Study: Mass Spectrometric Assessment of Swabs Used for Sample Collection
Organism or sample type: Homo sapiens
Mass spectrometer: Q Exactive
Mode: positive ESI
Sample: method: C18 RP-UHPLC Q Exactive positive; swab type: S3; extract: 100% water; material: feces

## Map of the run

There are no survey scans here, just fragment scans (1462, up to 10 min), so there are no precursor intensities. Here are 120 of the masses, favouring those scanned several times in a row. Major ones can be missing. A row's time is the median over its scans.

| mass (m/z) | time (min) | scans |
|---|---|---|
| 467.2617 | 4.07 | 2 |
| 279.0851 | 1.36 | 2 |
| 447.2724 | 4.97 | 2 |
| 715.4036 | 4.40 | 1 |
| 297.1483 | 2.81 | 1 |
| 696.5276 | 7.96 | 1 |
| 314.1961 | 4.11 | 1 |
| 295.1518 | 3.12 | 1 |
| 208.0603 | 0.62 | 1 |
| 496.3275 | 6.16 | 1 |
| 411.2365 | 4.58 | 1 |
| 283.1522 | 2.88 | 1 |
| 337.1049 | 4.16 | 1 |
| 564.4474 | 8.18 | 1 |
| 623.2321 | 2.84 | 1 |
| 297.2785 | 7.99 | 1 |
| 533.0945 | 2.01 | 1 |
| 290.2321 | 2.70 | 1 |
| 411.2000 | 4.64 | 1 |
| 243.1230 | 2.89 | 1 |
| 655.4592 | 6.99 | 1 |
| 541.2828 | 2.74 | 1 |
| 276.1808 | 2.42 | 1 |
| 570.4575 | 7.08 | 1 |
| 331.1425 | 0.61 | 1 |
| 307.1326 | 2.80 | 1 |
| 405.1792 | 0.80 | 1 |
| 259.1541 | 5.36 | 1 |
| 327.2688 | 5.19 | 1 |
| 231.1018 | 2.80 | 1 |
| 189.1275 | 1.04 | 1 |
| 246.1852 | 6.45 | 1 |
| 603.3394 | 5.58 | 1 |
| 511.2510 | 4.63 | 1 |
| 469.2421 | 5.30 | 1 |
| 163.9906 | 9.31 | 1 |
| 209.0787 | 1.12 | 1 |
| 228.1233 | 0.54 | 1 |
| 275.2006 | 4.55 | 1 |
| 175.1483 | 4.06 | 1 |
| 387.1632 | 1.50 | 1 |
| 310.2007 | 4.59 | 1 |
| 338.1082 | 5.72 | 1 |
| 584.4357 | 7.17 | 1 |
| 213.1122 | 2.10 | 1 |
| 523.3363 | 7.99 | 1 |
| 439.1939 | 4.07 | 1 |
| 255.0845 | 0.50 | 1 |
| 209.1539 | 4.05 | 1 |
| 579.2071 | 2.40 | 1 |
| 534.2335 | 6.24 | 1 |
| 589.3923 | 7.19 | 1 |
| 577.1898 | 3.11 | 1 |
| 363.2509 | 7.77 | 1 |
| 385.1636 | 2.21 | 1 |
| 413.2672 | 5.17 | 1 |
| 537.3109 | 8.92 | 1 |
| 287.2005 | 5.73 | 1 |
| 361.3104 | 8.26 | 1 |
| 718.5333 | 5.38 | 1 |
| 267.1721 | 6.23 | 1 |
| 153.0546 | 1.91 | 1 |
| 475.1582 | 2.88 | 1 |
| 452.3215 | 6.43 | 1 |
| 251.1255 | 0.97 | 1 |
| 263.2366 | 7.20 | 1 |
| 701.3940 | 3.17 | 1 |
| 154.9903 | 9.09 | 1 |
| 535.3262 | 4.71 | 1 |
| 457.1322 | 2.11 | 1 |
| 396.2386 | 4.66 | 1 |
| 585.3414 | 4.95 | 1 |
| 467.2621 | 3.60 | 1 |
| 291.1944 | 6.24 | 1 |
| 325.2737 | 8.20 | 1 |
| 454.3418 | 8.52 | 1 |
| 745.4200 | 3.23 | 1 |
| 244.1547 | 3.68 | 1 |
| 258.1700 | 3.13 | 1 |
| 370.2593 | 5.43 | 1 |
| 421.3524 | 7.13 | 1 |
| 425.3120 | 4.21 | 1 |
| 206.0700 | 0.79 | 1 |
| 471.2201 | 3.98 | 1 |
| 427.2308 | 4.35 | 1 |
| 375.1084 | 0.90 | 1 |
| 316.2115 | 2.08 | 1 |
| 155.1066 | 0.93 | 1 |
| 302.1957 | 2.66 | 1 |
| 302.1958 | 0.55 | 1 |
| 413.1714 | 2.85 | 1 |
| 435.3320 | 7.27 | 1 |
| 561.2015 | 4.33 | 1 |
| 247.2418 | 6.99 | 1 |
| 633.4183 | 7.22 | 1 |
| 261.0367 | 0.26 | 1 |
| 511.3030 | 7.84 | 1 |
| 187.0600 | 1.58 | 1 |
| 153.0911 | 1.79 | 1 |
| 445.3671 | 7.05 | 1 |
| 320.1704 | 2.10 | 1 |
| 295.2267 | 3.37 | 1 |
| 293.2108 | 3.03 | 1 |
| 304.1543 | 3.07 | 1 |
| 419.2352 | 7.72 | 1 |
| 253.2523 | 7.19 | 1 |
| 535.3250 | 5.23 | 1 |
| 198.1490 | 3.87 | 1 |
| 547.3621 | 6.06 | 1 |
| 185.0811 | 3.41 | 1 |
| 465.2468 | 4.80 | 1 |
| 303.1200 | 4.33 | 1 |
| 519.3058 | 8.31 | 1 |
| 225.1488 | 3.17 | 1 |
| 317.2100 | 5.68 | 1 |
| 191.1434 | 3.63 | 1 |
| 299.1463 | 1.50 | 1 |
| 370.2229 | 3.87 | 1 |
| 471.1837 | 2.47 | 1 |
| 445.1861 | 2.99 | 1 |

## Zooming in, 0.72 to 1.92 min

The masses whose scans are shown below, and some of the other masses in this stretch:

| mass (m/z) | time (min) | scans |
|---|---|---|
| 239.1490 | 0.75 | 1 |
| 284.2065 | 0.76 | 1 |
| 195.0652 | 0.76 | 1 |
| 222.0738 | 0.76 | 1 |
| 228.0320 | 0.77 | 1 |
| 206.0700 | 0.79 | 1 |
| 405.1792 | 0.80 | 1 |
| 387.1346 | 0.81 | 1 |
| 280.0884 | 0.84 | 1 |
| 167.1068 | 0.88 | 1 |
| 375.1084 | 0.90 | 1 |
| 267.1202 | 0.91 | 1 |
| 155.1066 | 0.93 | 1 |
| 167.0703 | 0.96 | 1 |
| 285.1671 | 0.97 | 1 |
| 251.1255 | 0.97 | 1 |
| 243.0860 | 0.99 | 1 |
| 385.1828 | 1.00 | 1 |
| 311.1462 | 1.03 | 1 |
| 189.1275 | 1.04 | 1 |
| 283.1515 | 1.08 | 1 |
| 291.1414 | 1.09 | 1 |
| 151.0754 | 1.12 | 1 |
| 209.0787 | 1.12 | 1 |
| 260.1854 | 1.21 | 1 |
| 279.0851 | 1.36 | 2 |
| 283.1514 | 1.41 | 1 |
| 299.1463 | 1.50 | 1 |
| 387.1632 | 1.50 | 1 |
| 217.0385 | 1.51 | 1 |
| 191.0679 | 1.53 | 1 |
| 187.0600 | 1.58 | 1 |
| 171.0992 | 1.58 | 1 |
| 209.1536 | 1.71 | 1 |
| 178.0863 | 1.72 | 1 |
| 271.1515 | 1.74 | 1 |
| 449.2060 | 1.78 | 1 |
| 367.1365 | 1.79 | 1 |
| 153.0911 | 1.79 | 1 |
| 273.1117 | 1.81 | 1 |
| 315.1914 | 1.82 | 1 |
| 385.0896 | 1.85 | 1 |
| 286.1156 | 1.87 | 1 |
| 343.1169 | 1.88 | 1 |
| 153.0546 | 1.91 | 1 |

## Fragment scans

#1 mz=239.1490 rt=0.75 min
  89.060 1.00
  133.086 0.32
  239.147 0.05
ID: Assigned product ions: 133.086 C6H13O3+, 89.060 C4H9O2+. Composition C10H23O6+; not identified further. May be an in-source fragment. (p = 1.00)

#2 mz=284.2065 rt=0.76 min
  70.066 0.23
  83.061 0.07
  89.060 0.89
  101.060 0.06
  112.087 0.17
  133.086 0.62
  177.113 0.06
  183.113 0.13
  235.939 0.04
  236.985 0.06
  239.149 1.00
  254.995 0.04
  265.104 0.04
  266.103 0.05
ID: Fragment formulas: 239.149 C10H23O6+, 133.086 C6H13O3+, 89.060 C4H9O2+. Composition C12H30NO6+; not identified further. (p = 0.98)

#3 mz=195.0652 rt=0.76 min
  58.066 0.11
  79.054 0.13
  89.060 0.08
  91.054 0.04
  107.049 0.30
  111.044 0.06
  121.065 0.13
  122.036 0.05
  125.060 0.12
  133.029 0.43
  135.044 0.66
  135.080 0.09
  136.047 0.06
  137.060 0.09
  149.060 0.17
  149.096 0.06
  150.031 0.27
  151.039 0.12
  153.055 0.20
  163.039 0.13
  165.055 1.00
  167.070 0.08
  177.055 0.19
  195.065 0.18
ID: Composition C10H11O4+; not identified further. (p = 1.00)

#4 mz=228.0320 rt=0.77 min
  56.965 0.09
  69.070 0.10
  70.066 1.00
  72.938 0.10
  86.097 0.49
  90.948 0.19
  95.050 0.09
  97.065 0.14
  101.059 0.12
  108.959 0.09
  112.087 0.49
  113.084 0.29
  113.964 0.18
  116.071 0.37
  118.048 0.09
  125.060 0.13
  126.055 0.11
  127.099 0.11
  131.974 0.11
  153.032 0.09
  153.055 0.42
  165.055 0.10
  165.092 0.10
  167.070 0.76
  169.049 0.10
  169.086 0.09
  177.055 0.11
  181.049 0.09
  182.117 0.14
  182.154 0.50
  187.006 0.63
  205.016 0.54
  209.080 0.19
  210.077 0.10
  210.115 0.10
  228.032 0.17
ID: Reads as iron adduct ion (FeC8H14NO3+). (p = 0.78)

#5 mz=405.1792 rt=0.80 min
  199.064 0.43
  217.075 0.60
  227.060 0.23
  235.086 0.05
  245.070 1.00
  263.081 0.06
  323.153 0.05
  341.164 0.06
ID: Formula candidates: C15H35O8P2+ 0.17.

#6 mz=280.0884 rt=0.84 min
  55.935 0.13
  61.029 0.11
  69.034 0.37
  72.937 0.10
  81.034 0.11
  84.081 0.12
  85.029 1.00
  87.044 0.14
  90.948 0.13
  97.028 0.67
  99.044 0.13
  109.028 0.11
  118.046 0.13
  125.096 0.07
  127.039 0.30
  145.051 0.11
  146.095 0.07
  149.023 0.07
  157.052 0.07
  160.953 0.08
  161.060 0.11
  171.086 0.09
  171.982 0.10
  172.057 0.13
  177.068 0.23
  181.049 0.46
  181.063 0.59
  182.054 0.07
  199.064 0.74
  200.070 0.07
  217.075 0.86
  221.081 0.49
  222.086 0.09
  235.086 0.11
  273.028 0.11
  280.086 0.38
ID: Fragments with one fitting formula: 97.028 C5H5O2+, 69.034 C4H5O+, 61.029 C2H5O2+.

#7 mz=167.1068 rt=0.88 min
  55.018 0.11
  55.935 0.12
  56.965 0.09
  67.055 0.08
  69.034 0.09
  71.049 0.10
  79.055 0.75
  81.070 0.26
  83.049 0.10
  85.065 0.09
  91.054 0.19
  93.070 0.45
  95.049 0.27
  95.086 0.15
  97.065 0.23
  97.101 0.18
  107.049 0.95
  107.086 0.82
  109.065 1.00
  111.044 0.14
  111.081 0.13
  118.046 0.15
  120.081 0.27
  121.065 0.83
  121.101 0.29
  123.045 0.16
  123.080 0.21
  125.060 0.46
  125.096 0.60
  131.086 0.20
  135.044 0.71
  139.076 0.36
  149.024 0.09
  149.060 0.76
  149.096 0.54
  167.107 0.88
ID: Precursor ion composition C10H15O2+; no structure assigned.

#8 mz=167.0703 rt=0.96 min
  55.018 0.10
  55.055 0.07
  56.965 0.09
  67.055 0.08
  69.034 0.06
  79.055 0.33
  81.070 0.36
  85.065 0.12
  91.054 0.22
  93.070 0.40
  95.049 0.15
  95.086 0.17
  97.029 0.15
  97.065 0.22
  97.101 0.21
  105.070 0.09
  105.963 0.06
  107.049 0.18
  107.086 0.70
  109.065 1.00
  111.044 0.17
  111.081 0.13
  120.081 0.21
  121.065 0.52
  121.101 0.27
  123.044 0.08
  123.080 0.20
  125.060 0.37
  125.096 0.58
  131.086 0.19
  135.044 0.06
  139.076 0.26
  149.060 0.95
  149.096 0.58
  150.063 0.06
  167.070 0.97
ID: Assigned product ions: 149.060 C9H9O2+, 121.065 C8H9O+, 109.065 C7H9O+, 93.070 C7H9+. Formula only (level 4): ion C9H11O3+; adduct uncertain.

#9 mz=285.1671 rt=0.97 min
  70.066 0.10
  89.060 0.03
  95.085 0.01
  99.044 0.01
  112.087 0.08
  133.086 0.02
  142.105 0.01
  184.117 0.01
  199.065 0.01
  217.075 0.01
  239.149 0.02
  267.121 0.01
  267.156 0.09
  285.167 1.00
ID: Level 4: C11H20N6O3 | [M+H]+.

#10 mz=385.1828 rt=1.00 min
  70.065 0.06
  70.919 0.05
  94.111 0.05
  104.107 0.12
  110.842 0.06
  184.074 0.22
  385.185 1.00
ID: Fragments with one fitting formula: 104.107 C5H14NO+, 70.065 C4H8N+. Possible markers: 104.107 (choline), 70.065 (proline immonium).

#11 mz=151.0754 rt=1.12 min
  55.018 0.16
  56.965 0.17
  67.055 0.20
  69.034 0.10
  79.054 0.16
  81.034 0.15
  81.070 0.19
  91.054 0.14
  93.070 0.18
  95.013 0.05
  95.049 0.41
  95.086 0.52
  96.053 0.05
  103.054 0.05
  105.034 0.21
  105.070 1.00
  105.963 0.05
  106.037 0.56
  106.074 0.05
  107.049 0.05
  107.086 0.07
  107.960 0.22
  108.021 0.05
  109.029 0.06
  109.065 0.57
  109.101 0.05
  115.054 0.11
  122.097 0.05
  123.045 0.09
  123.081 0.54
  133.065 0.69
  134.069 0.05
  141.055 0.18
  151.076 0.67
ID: Composition C9H11O2+; not identified further. (p = 1.00)

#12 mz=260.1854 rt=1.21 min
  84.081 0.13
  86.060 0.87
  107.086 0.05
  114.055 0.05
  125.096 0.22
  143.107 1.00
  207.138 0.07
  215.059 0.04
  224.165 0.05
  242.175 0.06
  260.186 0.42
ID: Fragment formulas: 143.107 C8H15O2+, 86.060 C4H8NO+. Composition C13H26NO4+; not identified further. (p = 0.99)

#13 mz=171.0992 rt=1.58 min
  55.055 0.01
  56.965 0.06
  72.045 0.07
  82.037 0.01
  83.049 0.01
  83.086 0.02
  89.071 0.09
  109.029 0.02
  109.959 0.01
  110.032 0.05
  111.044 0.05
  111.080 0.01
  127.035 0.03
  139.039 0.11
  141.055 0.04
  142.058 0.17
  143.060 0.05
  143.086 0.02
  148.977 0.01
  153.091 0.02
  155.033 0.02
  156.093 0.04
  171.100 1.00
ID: Best ion formula, uncertain: C7H16NaO3+. This ion alone may not settle the call.

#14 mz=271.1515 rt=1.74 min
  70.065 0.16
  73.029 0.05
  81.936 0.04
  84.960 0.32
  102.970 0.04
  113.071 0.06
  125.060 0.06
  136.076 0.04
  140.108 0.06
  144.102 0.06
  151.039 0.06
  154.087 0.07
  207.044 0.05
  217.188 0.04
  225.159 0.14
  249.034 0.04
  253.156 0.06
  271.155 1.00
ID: Fragments with one fitting formula: 136.076 C8H10NO+, 113.071 C5H9N2O+, 73.029 C3H5O2+, 70.065 C4H8N+. Possible markers: 70.065 (proline immonium).

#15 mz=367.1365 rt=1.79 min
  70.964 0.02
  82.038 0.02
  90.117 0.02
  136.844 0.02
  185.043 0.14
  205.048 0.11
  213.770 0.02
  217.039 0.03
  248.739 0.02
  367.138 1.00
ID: Composition C16H24NaO8+; not identified further. A better scan would help confirm this. (p = 0.94)

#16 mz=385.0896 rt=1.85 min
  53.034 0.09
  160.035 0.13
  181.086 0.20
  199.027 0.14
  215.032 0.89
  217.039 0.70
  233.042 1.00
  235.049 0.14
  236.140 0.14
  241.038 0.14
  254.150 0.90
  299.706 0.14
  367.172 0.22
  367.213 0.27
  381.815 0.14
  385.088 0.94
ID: Assigned ions: 233.042 C10H10NaO5+, 215.032 C10H8NaO4+, 181.086 C10H13O3+. Best ion formula, uncertain: C18H18NaO8+.

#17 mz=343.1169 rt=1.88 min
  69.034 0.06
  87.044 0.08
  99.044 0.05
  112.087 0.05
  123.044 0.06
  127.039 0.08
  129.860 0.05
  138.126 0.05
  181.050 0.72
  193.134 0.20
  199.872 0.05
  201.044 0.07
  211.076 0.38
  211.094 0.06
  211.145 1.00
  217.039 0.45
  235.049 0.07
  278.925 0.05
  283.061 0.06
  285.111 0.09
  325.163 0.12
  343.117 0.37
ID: Best ion formula, uncertain: C19H19O6+. A better scan would help confirm this.

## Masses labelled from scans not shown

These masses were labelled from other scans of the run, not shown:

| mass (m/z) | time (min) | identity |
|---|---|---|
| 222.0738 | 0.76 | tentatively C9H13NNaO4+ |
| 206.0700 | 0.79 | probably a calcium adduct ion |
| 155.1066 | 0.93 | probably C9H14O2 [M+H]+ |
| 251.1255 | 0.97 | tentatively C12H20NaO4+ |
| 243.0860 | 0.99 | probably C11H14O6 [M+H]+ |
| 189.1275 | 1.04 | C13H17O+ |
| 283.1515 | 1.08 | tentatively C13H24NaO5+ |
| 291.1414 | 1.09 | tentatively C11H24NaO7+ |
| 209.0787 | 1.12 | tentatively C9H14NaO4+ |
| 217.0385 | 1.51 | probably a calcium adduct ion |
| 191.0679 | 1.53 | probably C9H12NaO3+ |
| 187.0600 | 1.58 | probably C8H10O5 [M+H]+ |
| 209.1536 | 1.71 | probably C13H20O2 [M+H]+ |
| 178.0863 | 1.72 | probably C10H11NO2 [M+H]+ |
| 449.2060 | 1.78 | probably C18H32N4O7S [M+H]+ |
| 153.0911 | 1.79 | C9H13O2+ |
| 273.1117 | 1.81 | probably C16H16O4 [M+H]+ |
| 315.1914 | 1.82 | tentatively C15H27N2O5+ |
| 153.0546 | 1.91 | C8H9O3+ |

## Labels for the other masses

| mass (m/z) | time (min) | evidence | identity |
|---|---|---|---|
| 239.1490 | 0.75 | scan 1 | C10H23O6+ |
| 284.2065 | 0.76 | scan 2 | C12H30NO6+ |
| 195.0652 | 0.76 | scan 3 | C10H11O4+ |
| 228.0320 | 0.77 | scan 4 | probably an iron adduct ion |
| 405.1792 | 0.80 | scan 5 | no label |
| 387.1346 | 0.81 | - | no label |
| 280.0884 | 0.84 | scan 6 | no label |
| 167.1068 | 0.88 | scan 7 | C10H15O2+ |
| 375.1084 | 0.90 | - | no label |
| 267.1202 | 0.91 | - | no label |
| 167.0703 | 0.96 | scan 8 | C9H11O3+ |
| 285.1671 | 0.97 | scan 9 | probably C11H20N6O3 [M+H]+ |
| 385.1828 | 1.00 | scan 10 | no label |
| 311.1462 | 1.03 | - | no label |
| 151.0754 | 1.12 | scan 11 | C9H11O2+ |
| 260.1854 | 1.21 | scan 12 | C13H26NO4+ |
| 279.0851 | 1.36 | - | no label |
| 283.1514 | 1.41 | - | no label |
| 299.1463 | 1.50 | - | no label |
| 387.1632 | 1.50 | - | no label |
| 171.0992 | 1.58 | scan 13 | tentatively C7H16NaO3+ |
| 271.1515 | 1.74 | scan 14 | no label |
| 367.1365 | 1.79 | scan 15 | probably C16H24NaO8+ |
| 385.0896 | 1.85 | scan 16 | tentatively C18H18NaO8+ |
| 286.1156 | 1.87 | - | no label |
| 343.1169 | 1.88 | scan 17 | tentatively C19H19O6+ |